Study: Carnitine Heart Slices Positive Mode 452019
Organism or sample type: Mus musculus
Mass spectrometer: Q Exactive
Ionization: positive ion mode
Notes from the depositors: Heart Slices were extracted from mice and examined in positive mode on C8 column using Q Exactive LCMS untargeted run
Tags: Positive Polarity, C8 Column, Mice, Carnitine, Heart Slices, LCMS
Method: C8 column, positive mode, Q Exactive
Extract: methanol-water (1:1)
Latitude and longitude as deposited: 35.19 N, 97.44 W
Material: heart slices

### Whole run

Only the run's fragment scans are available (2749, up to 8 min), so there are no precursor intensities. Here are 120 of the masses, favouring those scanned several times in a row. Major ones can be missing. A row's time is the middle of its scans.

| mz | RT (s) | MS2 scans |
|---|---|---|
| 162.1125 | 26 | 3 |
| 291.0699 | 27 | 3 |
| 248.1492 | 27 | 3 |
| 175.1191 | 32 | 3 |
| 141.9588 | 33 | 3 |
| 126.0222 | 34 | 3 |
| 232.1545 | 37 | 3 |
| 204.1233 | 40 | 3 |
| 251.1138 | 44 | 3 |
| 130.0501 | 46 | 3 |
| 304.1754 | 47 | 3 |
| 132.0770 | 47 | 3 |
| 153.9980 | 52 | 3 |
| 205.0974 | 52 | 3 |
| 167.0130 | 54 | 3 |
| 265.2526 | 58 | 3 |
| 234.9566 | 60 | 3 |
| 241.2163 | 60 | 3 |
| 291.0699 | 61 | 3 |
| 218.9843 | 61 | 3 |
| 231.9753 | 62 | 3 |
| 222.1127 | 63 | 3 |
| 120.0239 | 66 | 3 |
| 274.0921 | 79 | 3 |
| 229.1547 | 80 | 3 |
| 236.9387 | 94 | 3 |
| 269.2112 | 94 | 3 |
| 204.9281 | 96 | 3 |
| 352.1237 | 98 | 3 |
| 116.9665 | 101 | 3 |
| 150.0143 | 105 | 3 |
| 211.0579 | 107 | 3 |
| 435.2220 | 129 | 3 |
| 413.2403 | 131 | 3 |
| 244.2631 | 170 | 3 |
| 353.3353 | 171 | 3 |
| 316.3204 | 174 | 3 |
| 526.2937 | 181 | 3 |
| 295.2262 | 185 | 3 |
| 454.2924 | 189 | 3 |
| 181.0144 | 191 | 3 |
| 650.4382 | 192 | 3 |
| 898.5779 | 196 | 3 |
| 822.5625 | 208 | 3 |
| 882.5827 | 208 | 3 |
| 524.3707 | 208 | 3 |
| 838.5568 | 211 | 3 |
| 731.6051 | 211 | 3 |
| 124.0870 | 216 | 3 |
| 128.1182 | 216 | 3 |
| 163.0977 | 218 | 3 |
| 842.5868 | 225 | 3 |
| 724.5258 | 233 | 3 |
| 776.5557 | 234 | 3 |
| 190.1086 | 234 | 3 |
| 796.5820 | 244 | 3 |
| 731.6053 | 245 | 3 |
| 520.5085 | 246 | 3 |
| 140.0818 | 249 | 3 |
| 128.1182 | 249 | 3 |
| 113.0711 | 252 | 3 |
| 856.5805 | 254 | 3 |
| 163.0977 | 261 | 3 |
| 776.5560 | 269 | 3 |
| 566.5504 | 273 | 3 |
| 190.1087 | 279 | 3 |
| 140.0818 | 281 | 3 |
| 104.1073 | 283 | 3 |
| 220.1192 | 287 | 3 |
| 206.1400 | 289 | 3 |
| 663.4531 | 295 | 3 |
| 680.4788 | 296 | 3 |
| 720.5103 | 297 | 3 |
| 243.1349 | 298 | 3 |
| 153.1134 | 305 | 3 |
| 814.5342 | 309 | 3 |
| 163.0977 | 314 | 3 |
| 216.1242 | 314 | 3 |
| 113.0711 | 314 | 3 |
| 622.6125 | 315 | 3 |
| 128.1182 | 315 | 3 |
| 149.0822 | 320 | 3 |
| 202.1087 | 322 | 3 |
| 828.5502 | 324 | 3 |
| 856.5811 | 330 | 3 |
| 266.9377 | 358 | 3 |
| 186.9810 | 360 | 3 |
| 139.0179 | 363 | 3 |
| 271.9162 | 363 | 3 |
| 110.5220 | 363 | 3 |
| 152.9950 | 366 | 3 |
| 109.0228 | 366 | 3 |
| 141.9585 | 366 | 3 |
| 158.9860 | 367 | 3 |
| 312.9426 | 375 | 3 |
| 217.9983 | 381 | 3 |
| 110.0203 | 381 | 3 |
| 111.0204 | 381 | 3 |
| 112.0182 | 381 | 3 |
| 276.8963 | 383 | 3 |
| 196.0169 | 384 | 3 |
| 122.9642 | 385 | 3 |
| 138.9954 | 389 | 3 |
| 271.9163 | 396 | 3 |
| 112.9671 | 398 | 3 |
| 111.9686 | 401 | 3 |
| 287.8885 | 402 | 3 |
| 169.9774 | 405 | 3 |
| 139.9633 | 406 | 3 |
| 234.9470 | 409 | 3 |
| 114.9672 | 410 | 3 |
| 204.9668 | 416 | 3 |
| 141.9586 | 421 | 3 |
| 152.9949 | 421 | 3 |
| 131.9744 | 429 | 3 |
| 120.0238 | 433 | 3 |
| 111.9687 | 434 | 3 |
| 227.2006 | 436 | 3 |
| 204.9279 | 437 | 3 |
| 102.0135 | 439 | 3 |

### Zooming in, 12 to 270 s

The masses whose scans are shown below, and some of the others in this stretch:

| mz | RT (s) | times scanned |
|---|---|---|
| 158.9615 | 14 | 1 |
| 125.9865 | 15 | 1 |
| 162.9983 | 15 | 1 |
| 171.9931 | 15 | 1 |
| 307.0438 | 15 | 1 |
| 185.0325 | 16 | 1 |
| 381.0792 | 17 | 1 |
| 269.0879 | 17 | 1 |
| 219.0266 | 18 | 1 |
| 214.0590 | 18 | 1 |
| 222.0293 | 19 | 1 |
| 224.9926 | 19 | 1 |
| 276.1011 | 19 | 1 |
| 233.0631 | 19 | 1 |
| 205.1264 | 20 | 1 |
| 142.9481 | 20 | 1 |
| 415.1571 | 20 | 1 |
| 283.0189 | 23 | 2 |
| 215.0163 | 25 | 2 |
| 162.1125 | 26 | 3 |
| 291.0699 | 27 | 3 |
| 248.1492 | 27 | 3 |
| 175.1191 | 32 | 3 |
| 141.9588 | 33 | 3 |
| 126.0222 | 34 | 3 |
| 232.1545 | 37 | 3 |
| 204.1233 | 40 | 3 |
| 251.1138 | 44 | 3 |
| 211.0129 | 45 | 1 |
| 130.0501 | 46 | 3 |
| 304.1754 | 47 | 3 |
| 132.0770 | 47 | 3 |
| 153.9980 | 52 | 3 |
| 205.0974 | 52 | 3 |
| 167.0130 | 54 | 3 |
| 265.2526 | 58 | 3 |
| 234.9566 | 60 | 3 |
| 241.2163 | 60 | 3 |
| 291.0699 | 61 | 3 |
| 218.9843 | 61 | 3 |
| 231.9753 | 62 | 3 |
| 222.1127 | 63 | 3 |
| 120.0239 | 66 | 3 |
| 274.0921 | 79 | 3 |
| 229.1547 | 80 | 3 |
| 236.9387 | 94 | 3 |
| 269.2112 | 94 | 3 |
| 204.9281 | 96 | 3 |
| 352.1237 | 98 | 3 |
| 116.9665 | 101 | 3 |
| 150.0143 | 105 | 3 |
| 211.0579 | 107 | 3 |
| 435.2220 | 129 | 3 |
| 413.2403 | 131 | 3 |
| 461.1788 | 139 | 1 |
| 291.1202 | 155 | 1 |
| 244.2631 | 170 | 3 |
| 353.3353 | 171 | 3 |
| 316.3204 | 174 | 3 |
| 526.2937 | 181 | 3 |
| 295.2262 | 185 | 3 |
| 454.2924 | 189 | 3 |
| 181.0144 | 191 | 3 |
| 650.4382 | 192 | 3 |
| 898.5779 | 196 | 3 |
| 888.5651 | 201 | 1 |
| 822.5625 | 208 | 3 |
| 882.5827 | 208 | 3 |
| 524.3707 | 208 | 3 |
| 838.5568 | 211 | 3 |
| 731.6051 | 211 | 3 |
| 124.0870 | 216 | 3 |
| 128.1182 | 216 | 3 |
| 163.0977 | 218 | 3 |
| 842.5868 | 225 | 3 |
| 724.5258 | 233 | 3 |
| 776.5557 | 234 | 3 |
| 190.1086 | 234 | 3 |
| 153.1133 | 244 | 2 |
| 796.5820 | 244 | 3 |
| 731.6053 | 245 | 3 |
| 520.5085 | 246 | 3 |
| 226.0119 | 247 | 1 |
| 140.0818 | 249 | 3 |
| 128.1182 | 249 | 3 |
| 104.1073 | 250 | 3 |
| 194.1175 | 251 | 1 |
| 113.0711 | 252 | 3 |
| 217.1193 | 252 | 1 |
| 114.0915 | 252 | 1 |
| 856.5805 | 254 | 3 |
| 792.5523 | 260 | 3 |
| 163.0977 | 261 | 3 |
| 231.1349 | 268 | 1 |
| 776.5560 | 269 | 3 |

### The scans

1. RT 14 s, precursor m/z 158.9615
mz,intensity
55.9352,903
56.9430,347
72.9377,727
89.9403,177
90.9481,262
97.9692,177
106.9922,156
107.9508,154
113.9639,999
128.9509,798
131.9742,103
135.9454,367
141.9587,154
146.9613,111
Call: Likely salt cluster ion.

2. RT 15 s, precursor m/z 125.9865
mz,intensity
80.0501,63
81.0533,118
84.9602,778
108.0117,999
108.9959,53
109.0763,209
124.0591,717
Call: Not annotated.

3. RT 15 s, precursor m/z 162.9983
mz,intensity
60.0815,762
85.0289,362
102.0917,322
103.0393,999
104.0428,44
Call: Likely inorganic or metal-containing ion. A better scan would help confirm this.

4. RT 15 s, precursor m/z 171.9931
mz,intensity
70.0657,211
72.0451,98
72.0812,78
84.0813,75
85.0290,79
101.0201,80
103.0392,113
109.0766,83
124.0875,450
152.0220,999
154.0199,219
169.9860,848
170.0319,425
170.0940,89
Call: Likely inorganic or metal-containing ion. A better scan would help confirm this.

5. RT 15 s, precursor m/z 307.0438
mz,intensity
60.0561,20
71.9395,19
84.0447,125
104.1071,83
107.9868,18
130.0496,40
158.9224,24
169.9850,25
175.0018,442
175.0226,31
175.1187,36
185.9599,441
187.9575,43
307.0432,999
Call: [M+K]+ of C10H12N4O5, probably Inosine, O=c1nc[nH]c2c1ncn2C1OC(CO)C(O)C1O. Another ion of the same compound would help confirm this.
Peak assignments: m/z 84.0447 C4H6NO+ | m/z 130.0496 C5H8NO3+ | m/z 169.9850 C4H5KNO4+ | m/z 175.0018 C5H4KN4O+ | m/z 307.0432 C10H12KN4O5+ precursor

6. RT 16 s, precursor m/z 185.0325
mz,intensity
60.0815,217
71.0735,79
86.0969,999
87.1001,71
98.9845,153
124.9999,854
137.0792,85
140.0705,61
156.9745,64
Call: Best ion formula, uncertain: C5H10KN2O3+. Another ion of the same compound would help confirm this.
Peak assignments: m/z 60.0815 C3H10N+ | m/z 98.9845 C2H4KO2+ loss of C3H6N2O | m/z 124.9999 C4H6KO2+ loss of CH4N2O

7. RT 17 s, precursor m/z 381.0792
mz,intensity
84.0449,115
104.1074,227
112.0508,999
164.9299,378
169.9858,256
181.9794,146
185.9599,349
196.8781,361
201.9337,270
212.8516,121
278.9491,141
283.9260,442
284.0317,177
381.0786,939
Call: Likely inorganic or metal-containing ion. A better scan would help confirm this.

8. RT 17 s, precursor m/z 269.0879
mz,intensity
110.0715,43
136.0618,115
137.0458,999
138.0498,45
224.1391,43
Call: Appears at about the same time as scan 5, and the two masses fit one molecule, C10H12N4O5, as [M+K]+ there and [M+H]+ here. [M+H]+ of C10H12N4O5, probably Inosine, O=c1nc[nH]c2c1ncn2C1OC(CO)C(O)C1O.
Peak assignments: m/z 110.0715 C5H8N3+ | m/z 137.0458 C5H5N4O+
Chance of each structure for C10H12N4O5 [M+H]+: Inosine, O=c1nc[nH]c2c1ncn2C1OC(CO)C(O)C1O (90%) | none of these (10%)

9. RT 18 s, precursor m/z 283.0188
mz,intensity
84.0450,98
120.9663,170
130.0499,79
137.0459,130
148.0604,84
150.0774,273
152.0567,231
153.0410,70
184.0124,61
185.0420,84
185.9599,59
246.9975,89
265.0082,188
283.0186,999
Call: Losses from the precursor: H2O to 265.0082, H3PO4 to 185.0420, C6H10O5 to 120.9663.

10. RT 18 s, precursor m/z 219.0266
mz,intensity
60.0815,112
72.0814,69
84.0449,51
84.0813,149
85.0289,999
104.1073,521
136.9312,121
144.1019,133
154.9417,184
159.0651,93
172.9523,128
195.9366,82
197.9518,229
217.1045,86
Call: Small ions: 85.0289 C4H5O2+, 84.0449 C4H6NO+. Possible markers: 85.0289 (the acylcarnitine marker).

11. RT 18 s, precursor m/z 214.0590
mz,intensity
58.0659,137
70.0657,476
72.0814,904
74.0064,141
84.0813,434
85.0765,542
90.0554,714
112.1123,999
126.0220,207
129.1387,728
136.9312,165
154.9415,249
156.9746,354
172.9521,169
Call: Best ion formula, uncertain: C6H13KN3O3+. The call may need more than this one scan.
Peak assignments: m/z 58.0659 C3H8N+ | m/z 70.0657 C4H8N+ | m/z 72.0814 C4H10N+ | m/z 84.0813 C5H10N+ | m/z 85.0765 C4H9N2+ | m/z 90.0554 C3H8NO2+

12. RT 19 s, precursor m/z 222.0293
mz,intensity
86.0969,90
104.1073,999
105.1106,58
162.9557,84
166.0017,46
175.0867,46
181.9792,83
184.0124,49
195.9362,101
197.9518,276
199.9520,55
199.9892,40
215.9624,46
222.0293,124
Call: [M+K]+ of C5H14NO4P, probably Phosphocholine, C[N+](C)(C)CCOP(=O)([O-])O.
Peak assignments: m/z 86.0969 C5H12N+ | m/z 104.1073 C5H14NO+ choline | m/z 162.9557 C2H5KO4P+ loss of C3H9N | m/z 222.0293 C5H14KNO4P+ precursor
Chance of each structure for C5H14NO4P [M+K]+: Phosphocholine, C[N+](C)(C)CCOP(=O)([O-])O (77%) | none of these (23%)

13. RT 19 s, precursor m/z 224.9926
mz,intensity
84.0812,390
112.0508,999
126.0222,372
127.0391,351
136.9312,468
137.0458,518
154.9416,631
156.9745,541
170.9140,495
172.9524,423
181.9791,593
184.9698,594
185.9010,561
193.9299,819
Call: Likely inorganic or metal-containing ion.

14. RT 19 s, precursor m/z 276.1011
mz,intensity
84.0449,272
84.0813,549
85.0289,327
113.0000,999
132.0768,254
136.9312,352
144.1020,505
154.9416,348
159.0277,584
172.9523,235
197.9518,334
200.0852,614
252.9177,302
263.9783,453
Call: Small ions: 85.0289 C4H5O2+, 84.0813 C5H10N+, 84.0449 C4H6NO+. Possible markers: 84.0813 (lysine or pipecolate immonium), 84.0449 (glutamate or glutamine fragment).

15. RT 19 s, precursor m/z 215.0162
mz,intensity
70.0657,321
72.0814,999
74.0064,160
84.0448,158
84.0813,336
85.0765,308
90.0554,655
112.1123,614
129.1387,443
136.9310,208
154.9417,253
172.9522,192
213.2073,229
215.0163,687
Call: No confident match or formula.

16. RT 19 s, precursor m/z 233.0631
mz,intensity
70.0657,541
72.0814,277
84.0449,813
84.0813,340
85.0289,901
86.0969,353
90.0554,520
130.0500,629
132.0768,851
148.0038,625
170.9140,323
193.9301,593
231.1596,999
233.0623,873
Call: Small ions: 130.0500 C5H8NO3+, 90.0554 C3H8NO2+, 84.0449 C4H6NO+. Possible markers: 84.0449 (glutamate or glutamine fragment).

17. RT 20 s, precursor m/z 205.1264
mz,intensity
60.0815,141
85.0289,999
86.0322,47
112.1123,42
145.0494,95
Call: Tentatively Acetylcarnitine, CC(=O)OC(CC(=O)O)C[N+](C)(C)C or a related isomer (C9H18NO4, [M]+). What was isolated is the M+1 isotope of that ion.

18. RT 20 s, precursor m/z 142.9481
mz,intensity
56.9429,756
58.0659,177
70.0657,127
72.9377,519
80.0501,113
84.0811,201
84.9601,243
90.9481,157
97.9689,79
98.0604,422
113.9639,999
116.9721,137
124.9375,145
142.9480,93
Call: Probably not a sample metabolite as such: iron adduct ion, FeC3H5NS+.

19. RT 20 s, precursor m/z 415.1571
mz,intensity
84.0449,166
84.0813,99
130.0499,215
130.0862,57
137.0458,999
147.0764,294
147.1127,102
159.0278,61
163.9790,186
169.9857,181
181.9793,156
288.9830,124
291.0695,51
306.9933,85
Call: Small ions: 147.1127 C6H15N2O2+, 147.0764 C5H11N2O3+, 130.0499 C5H8NO3+, 84.0813 C5H10N+, 84.0449 C4H6NO+. Possible markers: 84.0449 (glutamate or glutamine fragment).

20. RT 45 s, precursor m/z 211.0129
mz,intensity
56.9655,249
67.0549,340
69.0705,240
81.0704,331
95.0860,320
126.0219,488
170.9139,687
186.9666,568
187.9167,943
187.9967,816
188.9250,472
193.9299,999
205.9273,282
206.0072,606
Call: No annotation.

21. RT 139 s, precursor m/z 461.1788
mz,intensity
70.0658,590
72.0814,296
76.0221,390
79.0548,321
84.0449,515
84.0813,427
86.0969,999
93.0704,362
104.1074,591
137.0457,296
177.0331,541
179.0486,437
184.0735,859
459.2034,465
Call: Small ions: 104.1074 C5H14NO+, 93.0704 C7H9+, 86.0969 C5H12N+, 84.0813 C5H10N+, 84.0449 C4H6NO+, 79.0548 C6H7+, 72.0814 C4H10N+, 70.0658 C4H8N+. Possible markers: 104.1074 (choline), 84.0813 (lysine or pipecolate immonium), 84.0449 (glutamate or glutamine fragment). Candidate ion formulas, none certain: C23H26N4NaO5+ 0.10.

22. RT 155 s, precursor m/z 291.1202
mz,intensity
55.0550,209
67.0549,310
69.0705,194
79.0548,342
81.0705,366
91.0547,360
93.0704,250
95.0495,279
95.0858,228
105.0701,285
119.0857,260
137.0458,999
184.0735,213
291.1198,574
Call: Small ions: 119.0857 C9H11+, 105.0701 C8H9+, 95.0858 C7H11+, 95.0495 C6H7O+, 93.0704 C7H9+, 91.0547 C7H7+, 81.0705 C6H9+, 79.0548 C6H7+, 69.0705 C5H9+, 67.0549 C5H7+, 55.0550 C4H7+. Possible markers: 91.0547 (benzyl or tropylium). Candidate ion formulas, none certain: C12H23N2O2S2+ 0.13.

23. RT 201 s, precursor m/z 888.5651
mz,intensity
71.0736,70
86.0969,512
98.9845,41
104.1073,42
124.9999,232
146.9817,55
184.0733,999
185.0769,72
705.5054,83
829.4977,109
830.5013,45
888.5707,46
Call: Losses from the precursor: C3H9N to 829.4977. Small ions: 86.0969 C5H12N+.

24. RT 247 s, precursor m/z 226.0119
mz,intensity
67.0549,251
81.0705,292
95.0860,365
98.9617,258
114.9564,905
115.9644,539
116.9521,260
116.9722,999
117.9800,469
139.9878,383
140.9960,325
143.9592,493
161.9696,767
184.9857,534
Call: No annotation.

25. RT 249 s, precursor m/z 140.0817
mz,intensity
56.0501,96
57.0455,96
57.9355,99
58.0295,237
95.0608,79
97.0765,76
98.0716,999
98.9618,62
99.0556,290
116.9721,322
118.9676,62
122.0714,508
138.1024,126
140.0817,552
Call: C6H10N3O+; most likely C6H9N3O as [M+H]+. No structure assigned.
Peak assignments: m/z 56.0501 C3H6N+ loss of C3H4N2O | m/z 57.0455 C2H5N2+ loss of C4H5NO | m/z 58.0295 C2H4NO+ loss of C4H6N2 | m/z 95.0608 C5H7N2+ loss of CH3NO | m/z 97.0765 C5H9N2+ loss of HNCO | m/z 98.0716 C4H8N3+ loss of C2H2O | m/z 99.0556 C4H7N2O+ loss of C2H3N | m/z 122.0714 C6H8N3+ loss of H2O | m/z 140.0817 C6H10N3O+ precursor

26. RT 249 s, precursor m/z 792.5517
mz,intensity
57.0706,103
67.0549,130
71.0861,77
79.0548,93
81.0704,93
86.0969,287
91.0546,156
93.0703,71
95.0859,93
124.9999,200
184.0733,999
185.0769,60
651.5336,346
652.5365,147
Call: Best ion formula, uncertain: C45H79NO8P+.
Peak assignments: m/z 57.0706 C4H9+ | m/z 67.0549 C5H7+ | m/z 71.0861 C5H11+ | m/z 79.0548 C6H7+ | m/z 81.0704 C6H9+ | m/z 86.0969 C5H12N+ | m/z 91.0546 C7H7+ | m/z 93.0703 C7H9+ | m/z 95.0859 C7H11+ | m/z 124.9999 C2H6O4P+ | m/z 184.0733 C5H15NO4P+

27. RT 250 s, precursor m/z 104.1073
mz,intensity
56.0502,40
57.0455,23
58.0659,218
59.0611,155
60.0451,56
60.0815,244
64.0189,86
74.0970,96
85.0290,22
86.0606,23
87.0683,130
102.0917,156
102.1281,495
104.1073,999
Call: Best ion formula, uncertain: C5H14NO+. Possibly formed in the source.

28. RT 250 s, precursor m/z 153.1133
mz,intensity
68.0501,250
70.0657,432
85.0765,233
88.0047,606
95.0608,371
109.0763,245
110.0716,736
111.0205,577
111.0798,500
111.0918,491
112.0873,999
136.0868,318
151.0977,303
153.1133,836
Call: Best ion formula, uncertain: C7H13N4+.
Peak assignments: m/z 68.0501 C4H6N+ loss of C3H7N3 | m/z 70.0657 C4H8N+ loss of C3H5N3 | m/z 85.0765 C4H9N2+ loss of C3H4N2 | m/z 95.0608 C5H7N2+ loss of C2H6N2 | m/z 109.0763 C6H9N2+ loss of CH4N2 | m/z 110.0716 C5H8N3+ loss of C2H5N | m/z 111.0918 C6H11N2+ loss of CH2N2 | m/z 112.0873 C5H10N3+ loss of C2H3N | m/z 136.0868 C7H10N3+ loss of NH3 | m/z 153.1133 C7H13N4+ precursor

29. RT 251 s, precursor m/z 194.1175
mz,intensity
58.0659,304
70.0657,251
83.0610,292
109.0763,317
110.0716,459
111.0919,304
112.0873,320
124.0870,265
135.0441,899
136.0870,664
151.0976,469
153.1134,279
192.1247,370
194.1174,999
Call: The ion is C11H16NO2+. A better scan would help confirm this.

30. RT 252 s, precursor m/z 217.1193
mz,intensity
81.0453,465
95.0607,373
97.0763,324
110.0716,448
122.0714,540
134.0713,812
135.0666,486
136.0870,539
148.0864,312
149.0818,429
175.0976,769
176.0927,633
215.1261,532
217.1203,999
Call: Best ion formula, uncertain: C10H13N6+. A better scan would help confirm this.
Peak assignments: m/z 81.0453 C4H5N2+ | m/z 95.0607 C5H7N2+ | m/z 97.0763 C5H9N2+ | m/z 110.0716 C5H8N3+ | m/z 122.0714 C6H8N3+ loss of C4H5N3 | m/z 134.0713 C7H8N3+ loss of C3H5N3 | m/z 135.0666 C6H7N4+ loss of C4H6N2 | m/z 136.0870 C7H10N3+ loss of C3H3N3 | m/z 148.0864 C8H10N3+ loss of C2H3N3 | m/z 149.0818 C7H9N4+ loss of C3H4N2 | m/z 175.0976 C9H11N4+ loss of CH2N2 | m/z 176.0927 C8H10N5+ loss of C2H3N | m/z 217.1203 C10H13N6+ precursor

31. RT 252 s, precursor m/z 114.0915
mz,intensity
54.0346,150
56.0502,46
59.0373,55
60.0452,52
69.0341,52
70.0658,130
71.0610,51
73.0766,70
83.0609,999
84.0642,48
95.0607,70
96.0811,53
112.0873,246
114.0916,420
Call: C6H12NO+; most likely C6H11NO as [M+H]+. No structure assigned. Some main peaks are unassigned, so the spectrum may be mixed.

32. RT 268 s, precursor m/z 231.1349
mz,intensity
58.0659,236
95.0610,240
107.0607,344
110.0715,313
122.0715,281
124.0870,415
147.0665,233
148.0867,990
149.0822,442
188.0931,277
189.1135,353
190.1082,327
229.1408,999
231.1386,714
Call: Best ion formula, uncertain: C11H15N6+. Another ion of the same compound would help confirm this.
Peak assignments: m/z 58.0659 C3H8N+ | m/z 95.0610 C5H7N2+ | m/z 107.0607 C6H7N2+ | m/z 110.0715 C5H8N3+ | m/z 122.0715 C6H8N3+ | m/z 124.0870 C6H10N3+ | m/z 147.0665 C7H7N4+ loss of C4H8N2 | m/z 148.0867 C8H10N3+ loss of C3H5N3 | m/z 149.0822 C7H9N4+ loss of C4H6N2 | m/z 188.0931 C9H10N5+ loss of C2H5N | m/z 189.1135 C10H13N4+ loss of CH2N2 | m/z 231.1386 C11H15N6+ precursor

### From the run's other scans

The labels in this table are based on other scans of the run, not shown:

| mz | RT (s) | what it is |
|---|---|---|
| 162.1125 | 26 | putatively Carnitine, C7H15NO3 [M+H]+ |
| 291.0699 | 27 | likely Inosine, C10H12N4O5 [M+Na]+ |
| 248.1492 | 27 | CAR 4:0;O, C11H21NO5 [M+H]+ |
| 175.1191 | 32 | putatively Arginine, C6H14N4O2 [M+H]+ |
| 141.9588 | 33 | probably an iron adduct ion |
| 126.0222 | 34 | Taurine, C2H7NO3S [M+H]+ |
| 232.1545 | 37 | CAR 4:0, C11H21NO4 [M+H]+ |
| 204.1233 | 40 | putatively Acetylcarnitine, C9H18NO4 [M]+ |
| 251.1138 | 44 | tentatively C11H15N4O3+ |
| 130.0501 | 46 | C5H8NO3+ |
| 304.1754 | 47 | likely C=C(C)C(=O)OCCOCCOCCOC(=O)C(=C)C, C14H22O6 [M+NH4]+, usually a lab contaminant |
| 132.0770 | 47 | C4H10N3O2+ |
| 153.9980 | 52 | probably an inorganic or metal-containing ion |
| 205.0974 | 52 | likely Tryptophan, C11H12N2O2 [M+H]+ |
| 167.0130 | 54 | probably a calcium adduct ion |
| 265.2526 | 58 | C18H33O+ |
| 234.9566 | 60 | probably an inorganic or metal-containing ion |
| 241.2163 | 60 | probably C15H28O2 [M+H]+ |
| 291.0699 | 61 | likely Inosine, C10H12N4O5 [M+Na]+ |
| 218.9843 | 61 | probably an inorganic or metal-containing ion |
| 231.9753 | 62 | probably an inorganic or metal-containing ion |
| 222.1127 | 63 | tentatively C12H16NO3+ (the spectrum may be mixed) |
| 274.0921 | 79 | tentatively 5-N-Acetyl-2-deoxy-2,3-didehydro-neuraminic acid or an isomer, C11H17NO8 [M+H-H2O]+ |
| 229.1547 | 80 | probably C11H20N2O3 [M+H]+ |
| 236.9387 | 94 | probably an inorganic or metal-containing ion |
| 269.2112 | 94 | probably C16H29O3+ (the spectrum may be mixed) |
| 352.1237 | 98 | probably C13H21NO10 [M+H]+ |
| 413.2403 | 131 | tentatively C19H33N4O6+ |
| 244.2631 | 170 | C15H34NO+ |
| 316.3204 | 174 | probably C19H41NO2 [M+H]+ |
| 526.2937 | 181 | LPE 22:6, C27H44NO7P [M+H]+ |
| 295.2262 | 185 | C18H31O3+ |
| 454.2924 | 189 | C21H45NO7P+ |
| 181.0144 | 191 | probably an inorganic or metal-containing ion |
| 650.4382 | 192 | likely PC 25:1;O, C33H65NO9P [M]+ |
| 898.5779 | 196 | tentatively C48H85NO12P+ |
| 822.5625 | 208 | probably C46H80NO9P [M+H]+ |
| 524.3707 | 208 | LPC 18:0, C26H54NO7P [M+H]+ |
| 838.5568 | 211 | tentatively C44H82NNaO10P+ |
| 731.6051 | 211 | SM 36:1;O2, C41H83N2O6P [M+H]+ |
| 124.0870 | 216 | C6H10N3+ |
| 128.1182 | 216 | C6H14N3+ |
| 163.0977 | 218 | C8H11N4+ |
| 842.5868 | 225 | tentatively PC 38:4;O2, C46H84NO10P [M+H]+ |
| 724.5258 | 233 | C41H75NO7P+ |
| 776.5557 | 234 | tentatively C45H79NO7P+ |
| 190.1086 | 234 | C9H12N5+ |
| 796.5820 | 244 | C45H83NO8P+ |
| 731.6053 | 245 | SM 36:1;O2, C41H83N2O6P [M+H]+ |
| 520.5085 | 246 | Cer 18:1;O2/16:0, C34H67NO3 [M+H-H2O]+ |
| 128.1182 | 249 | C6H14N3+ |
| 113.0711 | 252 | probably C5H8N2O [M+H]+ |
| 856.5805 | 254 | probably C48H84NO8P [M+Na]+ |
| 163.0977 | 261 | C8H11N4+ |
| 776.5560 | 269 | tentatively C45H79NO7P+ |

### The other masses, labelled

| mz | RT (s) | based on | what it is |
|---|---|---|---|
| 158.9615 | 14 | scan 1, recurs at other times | probably a salt cluster ion (perhaps background, or a peak's tail) |
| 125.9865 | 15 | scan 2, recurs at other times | unassigned (perhaps background, or a peak's tail) |
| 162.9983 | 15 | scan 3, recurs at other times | probably an inorganic or metal-containing ion (perhaps background, or a peak's tail) |
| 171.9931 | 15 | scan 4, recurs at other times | probably an inorganic or metal-containing ion (perhaps background, or a peak's tail) |
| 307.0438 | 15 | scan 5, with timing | probably [M+K]+ of the molecule that gives 269.0879 (likely Inosine) |
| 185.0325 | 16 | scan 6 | tentatively C5H10KN2O3+ |
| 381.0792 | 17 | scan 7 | probably an inorganic or metal-containing ion |
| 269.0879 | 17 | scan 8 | likely Inosine, C10H12N4O5 [M+H]+ |
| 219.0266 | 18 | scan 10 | unassigned |
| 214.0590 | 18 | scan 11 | tentatively C6H13KN3O3+ |
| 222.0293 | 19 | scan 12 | likely Phosphocholine, C5H14NO4P [M+K]+ |
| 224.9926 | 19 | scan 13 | probably an inorganic or metal-containing ion |
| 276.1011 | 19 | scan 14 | unassigned |
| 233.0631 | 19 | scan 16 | unassigned |
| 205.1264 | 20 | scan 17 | perhaps an isotope peak of C9H18NO4+ |
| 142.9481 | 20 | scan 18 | probably an iron adduct ion |
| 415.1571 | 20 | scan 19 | unassigned |
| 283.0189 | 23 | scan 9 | unassigned |
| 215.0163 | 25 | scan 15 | unassigned |
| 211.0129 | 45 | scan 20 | unassigned |
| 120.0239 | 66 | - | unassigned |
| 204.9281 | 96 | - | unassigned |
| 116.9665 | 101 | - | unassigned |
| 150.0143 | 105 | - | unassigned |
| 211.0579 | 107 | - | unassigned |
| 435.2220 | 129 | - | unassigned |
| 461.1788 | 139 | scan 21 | unassigned |
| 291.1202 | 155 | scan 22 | unassigned |
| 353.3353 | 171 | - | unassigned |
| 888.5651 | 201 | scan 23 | unassigned |
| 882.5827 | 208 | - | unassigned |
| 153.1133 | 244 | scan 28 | tentatively C7H13N4+ |
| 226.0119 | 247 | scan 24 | unassigned |
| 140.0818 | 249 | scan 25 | probably C6H9N3O [M+H]+ |
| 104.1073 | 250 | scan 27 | tentatively C5H14NO+ |
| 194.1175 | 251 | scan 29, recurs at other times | probably C11H16NO2+ (perhaps background, or a peak's tail) |
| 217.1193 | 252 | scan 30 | tentatively C10H13N6+ |
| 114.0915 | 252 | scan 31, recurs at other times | probably C6H11NO [M+H]+ (the spectrum may be mixed) (perhaps background, or a peak's tail) |
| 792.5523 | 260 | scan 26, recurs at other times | tentatively C45H79NO8P+ (perhaps background, or a peak's tail) |
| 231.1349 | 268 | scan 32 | tentatively C11H15N6+ |

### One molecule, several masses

- At 17 s, 2 masses probably come from one molecule, likely Inosine (C10H12N4O5): 269.0879 [M+H]+ and 307.0438 [M+K]+.